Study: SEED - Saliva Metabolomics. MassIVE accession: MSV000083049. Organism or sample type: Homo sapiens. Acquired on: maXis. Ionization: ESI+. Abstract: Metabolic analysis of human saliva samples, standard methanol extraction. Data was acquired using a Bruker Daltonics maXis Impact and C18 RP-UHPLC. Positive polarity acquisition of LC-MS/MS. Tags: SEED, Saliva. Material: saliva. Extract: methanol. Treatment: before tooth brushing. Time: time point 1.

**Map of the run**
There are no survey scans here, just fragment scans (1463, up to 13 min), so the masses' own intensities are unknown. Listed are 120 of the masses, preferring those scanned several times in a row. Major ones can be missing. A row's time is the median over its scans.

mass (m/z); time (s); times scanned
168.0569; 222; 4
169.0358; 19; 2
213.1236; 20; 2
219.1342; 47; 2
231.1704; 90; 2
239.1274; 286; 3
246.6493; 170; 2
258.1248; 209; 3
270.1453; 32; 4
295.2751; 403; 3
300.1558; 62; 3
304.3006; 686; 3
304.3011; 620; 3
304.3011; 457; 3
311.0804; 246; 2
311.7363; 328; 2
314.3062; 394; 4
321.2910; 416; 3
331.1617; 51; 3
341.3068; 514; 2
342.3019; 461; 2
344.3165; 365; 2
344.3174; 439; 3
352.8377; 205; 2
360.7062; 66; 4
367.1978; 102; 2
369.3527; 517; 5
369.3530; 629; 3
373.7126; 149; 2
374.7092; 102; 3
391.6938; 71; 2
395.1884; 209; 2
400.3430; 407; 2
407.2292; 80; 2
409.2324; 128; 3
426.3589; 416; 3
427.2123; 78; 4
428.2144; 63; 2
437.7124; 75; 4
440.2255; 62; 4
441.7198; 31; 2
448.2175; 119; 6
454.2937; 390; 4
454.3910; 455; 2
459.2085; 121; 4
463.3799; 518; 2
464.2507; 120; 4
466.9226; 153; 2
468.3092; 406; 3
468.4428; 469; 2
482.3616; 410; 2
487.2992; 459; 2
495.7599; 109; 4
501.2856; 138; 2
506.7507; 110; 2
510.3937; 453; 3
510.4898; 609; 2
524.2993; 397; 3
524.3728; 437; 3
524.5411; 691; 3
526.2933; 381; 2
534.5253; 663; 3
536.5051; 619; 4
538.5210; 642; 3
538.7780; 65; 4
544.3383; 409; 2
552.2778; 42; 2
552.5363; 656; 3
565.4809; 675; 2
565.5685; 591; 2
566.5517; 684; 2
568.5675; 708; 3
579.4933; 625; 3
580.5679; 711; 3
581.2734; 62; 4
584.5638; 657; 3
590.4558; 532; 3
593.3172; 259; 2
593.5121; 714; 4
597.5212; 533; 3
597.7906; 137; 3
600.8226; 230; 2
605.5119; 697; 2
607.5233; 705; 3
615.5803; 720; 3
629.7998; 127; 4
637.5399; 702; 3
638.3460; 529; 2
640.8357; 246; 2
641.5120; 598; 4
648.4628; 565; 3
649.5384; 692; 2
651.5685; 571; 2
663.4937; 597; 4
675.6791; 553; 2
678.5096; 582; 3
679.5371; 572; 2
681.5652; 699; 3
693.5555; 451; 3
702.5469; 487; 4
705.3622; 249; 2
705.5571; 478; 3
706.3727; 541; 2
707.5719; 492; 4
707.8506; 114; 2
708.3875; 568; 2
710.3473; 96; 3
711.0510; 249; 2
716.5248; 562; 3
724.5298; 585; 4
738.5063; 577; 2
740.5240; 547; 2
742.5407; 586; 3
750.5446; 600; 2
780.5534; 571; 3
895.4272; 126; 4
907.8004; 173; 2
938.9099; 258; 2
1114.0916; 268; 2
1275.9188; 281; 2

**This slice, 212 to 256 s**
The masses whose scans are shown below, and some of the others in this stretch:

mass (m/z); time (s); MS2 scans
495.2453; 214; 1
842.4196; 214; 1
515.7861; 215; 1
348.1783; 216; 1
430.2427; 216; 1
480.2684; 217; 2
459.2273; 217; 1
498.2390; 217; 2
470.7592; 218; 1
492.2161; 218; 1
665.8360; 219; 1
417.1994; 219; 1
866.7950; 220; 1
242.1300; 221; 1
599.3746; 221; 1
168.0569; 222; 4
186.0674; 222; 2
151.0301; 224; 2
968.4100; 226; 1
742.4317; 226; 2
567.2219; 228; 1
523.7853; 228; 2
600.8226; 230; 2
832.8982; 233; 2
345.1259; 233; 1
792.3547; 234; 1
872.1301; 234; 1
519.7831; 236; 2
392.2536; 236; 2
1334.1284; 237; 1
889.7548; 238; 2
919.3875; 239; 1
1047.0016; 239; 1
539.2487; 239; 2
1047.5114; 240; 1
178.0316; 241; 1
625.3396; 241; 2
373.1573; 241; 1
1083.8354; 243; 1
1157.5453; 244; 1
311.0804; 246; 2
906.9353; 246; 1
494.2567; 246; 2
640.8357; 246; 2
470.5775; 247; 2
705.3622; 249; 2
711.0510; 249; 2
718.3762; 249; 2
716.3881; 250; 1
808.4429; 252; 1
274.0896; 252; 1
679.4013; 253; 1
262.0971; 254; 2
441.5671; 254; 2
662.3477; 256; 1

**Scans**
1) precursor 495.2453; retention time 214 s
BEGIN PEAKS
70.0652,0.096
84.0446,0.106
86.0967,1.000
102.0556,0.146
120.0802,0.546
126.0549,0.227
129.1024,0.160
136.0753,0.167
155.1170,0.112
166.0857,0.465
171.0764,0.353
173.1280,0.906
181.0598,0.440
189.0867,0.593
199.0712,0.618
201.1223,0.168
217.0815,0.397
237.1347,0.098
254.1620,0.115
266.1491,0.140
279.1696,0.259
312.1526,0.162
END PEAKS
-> Ion C23H35N4O8+, likely [M+H]+ of C23H34N4O8; structure open. Confidence 0.95. Likely class: Polypeptides.
Peak assignments:
  254.1620 C13H22N2O3+•
  217.0815 C8H13N2O5+
  199.0712 C8H11N2O4+
  189.0867 C7H13N2O4+
  173.1280 C8H17N2O2+
  171.0764 C7H11N2O3+
  166.0857 C7H10N4O+•
  136.0753 C8H10NO+
  129.1024 C6H13N2O+
  126.0549 C6H8NO2+
  120.0802 C8H10N+
  102.0556 C4H8NO2+
  86.0967 C5H12N+
  84.0446 C4H6NO+
  70.0652 C4H8N+
Chance of each structure for C23H34N4O8 [M+H]+:
  CC(C)CC(NC(=O)C(CO)NC(=O)C(N)CCC(=O)O)C(=O)NC(Cc1ccccc1)C(=O)O (in silico) 0.20
  not listed 0.80

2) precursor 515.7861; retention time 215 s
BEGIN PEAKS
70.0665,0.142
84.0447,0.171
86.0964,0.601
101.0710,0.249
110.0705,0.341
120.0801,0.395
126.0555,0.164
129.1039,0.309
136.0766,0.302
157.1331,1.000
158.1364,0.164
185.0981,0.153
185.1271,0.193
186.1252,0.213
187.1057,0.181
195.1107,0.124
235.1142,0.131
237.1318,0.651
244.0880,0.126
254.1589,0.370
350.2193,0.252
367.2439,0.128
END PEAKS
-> Small ions: 136.0766 C8H10NO+, 126.0555 C6H8NO2+, 101.0710 C4H9N2O+, 86.0964 C5H12N+, 84.0447 C4H6NO+. Often a marker: 136.0766 (tyrosine immonium), 86.0964 (leucine or isoleucine immonium), 84.0447 (glutamate or glutamine fragment); isomers are possible. No confident formula. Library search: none.

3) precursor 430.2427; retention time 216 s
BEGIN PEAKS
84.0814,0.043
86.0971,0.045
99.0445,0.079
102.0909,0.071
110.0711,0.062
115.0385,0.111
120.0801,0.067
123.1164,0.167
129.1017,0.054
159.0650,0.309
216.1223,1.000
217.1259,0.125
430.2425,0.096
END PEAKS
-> Small ions: 123.1164 C9H15+, 115.0385 C5H7O3+, 110.0711 C5H8N3+, 99.0445 C5H7O2+. No confident formula. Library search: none.

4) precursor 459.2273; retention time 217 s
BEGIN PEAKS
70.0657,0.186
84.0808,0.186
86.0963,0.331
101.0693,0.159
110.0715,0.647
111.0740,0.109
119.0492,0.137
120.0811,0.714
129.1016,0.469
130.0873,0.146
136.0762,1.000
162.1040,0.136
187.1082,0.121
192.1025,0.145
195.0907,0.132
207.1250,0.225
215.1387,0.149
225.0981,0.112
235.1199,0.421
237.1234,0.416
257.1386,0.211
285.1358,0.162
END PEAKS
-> Small ions: 136.0762 C8H10NO+, 130.0873 C6H12NO2+, 120.0811 C8H10N+, 110.0715 C5H8N3+, 86.0963 C5H12N+, 84.0808 C5H10N+, 70.0657 C4H8N+. Often a marker: 136.0762 (tyrosine immonium), 120.0811 (phenylalanine immonium), 110.0715 (histidine immonium); isomers are possible. No confident formula. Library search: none.

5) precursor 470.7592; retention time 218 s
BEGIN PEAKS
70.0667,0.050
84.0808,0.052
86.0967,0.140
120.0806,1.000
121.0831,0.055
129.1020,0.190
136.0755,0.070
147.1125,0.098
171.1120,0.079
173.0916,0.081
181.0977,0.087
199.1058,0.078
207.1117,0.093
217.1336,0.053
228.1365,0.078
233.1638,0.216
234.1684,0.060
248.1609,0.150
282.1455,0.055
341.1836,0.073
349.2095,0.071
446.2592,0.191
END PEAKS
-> Small ions: 147.1125 C6H15N2O2+, 120.0806 C8H10N+, 86.0967 C5H12N+, 84.0808 C5H10N+. Often a marker: 120.0806 (phenylalanine immonium); isomers are possible. No confident formula. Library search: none.

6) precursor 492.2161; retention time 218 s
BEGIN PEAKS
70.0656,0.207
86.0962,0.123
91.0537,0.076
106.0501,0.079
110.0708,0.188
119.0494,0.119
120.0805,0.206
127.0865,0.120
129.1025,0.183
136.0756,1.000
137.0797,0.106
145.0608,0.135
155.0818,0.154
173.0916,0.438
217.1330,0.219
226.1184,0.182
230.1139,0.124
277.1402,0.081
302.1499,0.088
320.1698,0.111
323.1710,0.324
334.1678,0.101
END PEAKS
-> Small ions: 155.0818 C7H11N2O2+, 145.0608 C5H9N2O3+, 129.1025 C6H13N2O+, 120.0805 C8H10N+, 106.0501 C3H8NO3+, 86.0962 C5H12N+, 70.0656 C4H8N+. Often a marker: 120.0805 (phenylalanine immonium), 70.0656 (proline immonium); isomers are possible. No confident formula. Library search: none.

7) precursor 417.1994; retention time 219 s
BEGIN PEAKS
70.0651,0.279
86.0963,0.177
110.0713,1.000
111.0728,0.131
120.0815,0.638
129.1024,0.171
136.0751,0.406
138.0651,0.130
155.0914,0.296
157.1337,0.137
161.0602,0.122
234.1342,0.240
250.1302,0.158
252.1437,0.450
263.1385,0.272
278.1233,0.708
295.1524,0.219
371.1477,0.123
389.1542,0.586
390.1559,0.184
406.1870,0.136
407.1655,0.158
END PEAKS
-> Tentative composition C17H29N4O8+. This spectrum alone may not be enough to confirm it. Confidence 0.55.
Peak assignments:
  371.1477 C16H23N2O8+ loss of CH6N2
  295.1524 C14H21N3O4+•
  278.1233 C11H20NO7+
  263.1385 C14H19N2O3+
  250.1302 C10H20NO6+
  234.1342 C10H20NO5+
  161.0602 C10H9O2+
  157.1337 C8H17N2O+
  129.1024 C6H13N2O+
  120.0815 C8H10N+
  110.0713 C5H8N3+
  86.0963 C5H12N+
  70.0651 C4H8N+

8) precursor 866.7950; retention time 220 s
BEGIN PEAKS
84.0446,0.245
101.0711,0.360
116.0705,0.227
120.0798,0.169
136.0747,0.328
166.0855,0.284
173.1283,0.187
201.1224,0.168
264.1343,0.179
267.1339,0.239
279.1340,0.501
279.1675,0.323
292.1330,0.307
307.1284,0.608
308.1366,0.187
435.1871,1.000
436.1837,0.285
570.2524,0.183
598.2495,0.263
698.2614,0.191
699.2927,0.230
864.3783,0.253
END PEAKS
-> Small ions: 116.0705 C5H10NO2+, 101.0711 C4H9N2O+, 84.0446 C4H6NO+. Often a marker: 84.0446 (glutamate or glutamine fragment); isomers are possible. No confident formula. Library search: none.

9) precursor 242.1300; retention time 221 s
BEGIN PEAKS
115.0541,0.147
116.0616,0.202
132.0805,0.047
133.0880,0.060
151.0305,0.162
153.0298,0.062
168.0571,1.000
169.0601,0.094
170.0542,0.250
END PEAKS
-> Composition C13H21ClNO+; not identified further. Another ion of the same compound would help confirm this. Confidence 0.98.
Peak assignments:
  168.0571 C9H11ClN+ loss of C4H10O
  132.0805 C9H10N+
  116.0616 C9H8+•
  115.0541 C9H7+

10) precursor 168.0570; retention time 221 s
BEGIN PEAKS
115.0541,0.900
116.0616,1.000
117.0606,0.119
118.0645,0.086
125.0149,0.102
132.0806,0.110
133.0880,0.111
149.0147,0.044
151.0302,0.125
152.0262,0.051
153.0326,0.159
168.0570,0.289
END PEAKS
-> Composition C9H11ClN+; not identified further. Another ion of the same compound would help confirm this. Confidence 0.96.
Peak assignments:
  168.0570 C9H11ClN+ precursor
  152.0262 C8H7ClN+ loss of CH4
  132.0806 C9H10N+ loss of HCl
  125.0149 C7H6Cl+ loss of C2H5N
  116.0616 C9H8+•

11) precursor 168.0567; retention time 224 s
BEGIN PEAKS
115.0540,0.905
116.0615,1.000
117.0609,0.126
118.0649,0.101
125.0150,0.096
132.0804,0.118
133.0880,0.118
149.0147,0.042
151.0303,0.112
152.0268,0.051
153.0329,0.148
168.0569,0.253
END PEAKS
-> Precursor loses NH3 to 151.0303, HCl to 132.0804. Small ions: 132.0804 C9H10N+, 118.0649 C8H8N+, 115.0540 C9H7+. No confident formula. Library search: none.

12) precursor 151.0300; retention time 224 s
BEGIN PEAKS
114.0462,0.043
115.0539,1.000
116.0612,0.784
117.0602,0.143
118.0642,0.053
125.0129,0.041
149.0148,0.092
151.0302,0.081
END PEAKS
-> Precursor loses HCl to 115.0539. Small ions: 115.0539 C9H7+. No confident formula. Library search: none.

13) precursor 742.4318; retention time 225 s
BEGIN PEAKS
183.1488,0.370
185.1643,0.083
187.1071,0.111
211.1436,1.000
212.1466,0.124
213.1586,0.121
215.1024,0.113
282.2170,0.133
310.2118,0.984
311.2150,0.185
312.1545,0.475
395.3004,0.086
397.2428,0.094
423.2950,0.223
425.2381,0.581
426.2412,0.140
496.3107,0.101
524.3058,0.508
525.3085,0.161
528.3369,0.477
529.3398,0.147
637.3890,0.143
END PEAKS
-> Ion C34H60N7O11+, likely [M+H]+ of C34H59N7O11; structure open. Confidence 0.96.
Peak assignments:
  637.3890 C28H55N5O11+•
  215.1024 C9H15N2O4+
  211.1436 C9H17N5O+•
  183.1488 C10H19N2O+

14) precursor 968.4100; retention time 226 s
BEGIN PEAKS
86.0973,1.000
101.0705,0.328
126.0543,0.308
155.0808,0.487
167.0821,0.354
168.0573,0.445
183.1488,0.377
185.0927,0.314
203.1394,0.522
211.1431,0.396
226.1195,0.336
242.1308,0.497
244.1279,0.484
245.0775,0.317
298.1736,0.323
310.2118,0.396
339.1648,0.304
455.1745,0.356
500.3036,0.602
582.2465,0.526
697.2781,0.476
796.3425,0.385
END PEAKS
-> Small ions: 167.0821 C8H11N2O2+, 101.0705 C4H9N2O+, 86.0973 C5H12N+. Often a marker: 86.0973 (leucine or isoleucine immonium); isomers are possible. No confident formula. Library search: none.

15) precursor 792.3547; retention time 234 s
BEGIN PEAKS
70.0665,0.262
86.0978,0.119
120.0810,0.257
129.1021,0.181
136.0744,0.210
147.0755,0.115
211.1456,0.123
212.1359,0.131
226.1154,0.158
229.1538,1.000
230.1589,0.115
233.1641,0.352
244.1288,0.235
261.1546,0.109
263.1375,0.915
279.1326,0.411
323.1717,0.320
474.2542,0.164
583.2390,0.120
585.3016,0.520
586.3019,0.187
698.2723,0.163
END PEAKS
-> Small ions: 120.0810 C8H10N+. Often a marker: 120.0810 (phenylalanine immonium); isomers are possible. No confident formula. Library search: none.

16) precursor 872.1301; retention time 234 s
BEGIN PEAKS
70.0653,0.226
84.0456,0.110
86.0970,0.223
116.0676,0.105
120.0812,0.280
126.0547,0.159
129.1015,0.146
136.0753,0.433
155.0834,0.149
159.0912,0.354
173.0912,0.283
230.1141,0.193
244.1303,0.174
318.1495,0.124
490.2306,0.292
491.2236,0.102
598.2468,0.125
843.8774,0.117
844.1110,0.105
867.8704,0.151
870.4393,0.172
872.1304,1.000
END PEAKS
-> Small ions: 120.0812 C8H10N+, 86.0970 C5H12N+, 70.0653 C4H8N+. Often a marker: 120.0812 (phenylalanine immonium), 86.0970 (leucine or isoleucine immonium), 70.0653 (proline immonium); isomers are possible. No confident formula. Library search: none.

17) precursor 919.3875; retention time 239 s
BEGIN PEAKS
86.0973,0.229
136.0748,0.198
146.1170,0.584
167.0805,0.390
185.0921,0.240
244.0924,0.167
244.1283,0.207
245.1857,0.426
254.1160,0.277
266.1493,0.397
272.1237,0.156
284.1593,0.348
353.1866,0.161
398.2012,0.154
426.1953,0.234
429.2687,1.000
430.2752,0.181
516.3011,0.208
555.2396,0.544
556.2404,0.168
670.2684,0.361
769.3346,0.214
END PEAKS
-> Small ions: 86.0973 C5H12N+. Often a marker: 86.0973 (leucine or isoleucine immonium); isomers are possible. No confident formula. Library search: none.

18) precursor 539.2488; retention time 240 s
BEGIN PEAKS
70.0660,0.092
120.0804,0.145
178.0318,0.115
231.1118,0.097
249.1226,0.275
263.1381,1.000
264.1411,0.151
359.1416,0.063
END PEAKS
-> Ion C28H35N4O7+, likely [M+H]+ of C28H34N4O7; structure open. Confidence 0.99.
Peak assignments:
  359.1416 C22H19N2O3+
  120.0804 C8H10N+
  70.0660 C4H8N+
Chance of each structure for C28H34N4O7 [M+H]+:
  NC(CCC(=O)O)C(=O)NC(Cc1ccccc1)C(=O)N1CCCC1C(=O)NC(Cc1ccccc1)C(=O)O (in silico) 0.19
  NC(CCC(=O)NC(Cc1ccccc1)C(=O)N1CCCC1C(=O)NC(Cc1ccccc1)C(=O)O)C(=O)O (in silico) 0.03
  not listed 0.78

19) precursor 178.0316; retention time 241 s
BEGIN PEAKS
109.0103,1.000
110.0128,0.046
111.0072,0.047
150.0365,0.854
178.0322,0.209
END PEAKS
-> Composition C9H8NOS+; not identified further. Possibly formed in the source. Confidence 0.91.
Peak assignments:
  178.0322 C9H8NOS+ precursor
  109.0103 C6H5S+ loss of C3H3NO

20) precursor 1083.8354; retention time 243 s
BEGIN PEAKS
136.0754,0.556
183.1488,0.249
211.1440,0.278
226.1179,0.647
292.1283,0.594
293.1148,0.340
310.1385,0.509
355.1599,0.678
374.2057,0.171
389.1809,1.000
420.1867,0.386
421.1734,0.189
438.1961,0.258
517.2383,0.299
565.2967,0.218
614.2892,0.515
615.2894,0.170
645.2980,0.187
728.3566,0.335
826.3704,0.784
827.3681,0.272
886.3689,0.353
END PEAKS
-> No confident formula. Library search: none.

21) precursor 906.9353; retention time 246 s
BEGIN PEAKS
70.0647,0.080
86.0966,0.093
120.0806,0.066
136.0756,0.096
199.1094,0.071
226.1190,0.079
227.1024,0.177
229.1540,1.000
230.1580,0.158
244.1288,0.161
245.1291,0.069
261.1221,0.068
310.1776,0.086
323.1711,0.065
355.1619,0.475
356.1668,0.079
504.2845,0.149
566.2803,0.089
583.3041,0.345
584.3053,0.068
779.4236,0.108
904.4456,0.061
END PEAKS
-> Small ions: 120.0806 C8H10N+, 86.0966 C5H12N+, 70.0647 C4H8N+. No confident formula. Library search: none.

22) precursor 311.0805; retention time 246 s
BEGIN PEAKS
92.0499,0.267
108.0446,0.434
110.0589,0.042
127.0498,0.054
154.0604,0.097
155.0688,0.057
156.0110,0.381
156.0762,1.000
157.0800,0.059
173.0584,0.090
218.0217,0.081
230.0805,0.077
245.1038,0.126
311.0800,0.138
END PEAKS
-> C12H14N4O4S, seen as [M+H]+. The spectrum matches Sulfadimethoxine, COc1cc(NS(=O)(=O)c2ccc(N)cc2)nc(OC)n1 (MSI level 2). The isomer Sulfadoxine (COc1ncnc(NS(=O)(=O)c2ccc(N)cc2)c1OC) fits about as well. Compound class: Benzene and substituted derivatives.
Peak assignments:
  311.0800 C12H15N4O4S+ precursor
  245.1038 C12H13N4O2+ loss of H2O2S
  156.0762 C6H10N3O2+
  156.0110 C6H6NO2S+
  127.0498 C5H7N2O2+
  108.0446 C6H6NO+
  92.0499 C6H6N+

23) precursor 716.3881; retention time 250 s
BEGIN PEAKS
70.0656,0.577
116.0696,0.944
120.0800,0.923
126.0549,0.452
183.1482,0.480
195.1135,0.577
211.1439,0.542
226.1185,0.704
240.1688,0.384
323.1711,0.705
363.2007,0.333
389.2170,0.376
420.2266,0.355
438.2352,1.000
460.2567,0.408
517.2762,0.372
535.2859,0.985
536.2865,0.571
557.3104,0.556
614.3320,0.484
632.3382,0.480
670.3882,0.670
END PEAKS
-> Small ions: 70.0656 C4H8N+. Often a marker: 70.0656 (proline immonium); isomers are possible. No confident formula. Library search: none.

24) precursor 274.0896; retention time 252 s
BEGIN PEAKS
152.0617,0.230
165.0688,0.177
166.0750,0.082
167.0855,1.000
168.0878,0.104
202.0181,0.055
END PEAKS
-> Composition C15H16NO2S+; not identified further. Confidence 0.99. Likely class: Benzene and substituted derivatives.
Peak assignments:
  167.0855 C13H11+
  152.0617 C12H8+•

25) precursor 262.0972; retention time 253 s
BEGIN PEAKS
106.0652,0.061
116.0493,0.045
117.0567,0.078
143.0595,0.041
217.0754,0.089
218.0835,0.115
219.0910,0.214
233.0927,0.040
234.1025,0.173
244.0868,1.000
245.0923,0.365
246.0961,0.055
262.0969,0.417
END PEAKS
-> Precursor loses H2O to 244.0868, CO to 234.1025, HNCO to 219.0910. Small ions: 106.0652 C7H8N+. No confident formula. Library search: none.

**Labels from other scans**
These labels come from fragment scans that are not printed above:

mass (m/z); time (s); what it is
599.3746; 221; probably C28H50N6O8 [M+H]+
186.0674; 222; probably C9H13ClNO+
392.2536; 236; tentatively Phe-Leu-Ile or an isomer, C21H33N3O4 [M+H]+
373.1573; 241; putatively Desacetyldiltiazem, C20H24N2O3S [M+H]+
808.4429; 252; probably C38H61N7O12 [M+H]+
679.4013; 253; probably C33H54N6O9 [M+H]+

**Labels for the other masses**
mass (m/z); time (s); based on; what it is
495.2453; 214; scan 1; probably C23H34N4O8 [M+H]+
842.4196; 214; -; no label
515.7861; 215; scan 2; no label
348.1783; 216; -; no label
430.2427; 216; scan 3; no label
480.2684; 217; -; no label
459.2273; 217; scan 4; no label
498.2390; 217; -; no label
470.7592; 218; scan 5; no label
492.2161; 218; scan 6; no label
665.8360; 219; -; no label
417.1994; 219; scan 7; tentatively C17H29N4O8+
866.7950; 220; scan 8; no label
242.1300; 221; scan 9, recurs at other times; probably C13H21ClNO+ (perhaps background, or a peak's tail)
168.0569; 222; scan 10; probably C9H11ClN+
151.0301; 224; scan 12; no label
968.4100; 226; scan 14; no label
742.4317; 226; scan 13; probably C34H59N7O11 [M+H]+
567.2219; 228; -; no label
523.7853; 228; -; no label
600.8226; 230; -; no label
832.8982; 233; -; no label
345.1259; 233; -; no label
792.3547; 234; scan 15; no label
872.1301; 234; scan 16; no label
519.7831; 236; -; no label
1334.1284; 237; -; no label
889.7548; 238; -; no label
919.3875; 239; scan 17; no label
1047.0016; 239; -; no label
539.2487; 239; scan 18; probably C28H34N4O7 [M+H]+
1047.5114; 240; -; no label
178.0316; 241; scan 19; probably C9H8NOS+
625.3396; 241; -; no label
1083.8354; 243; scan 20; no label
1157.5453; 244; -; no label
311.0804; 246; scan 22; putatively Sulfadimethoxine or an isomer, C12H14N4O4S [M+H]+, often an added standard
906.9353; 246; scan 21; no label
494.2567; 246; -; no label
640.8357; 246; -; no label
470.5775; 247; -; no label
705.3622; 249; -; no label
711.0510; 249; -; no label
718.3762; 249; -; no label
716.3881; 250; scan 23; no label
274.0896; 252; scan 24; C15H16NO2S+
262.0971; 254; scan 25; no label
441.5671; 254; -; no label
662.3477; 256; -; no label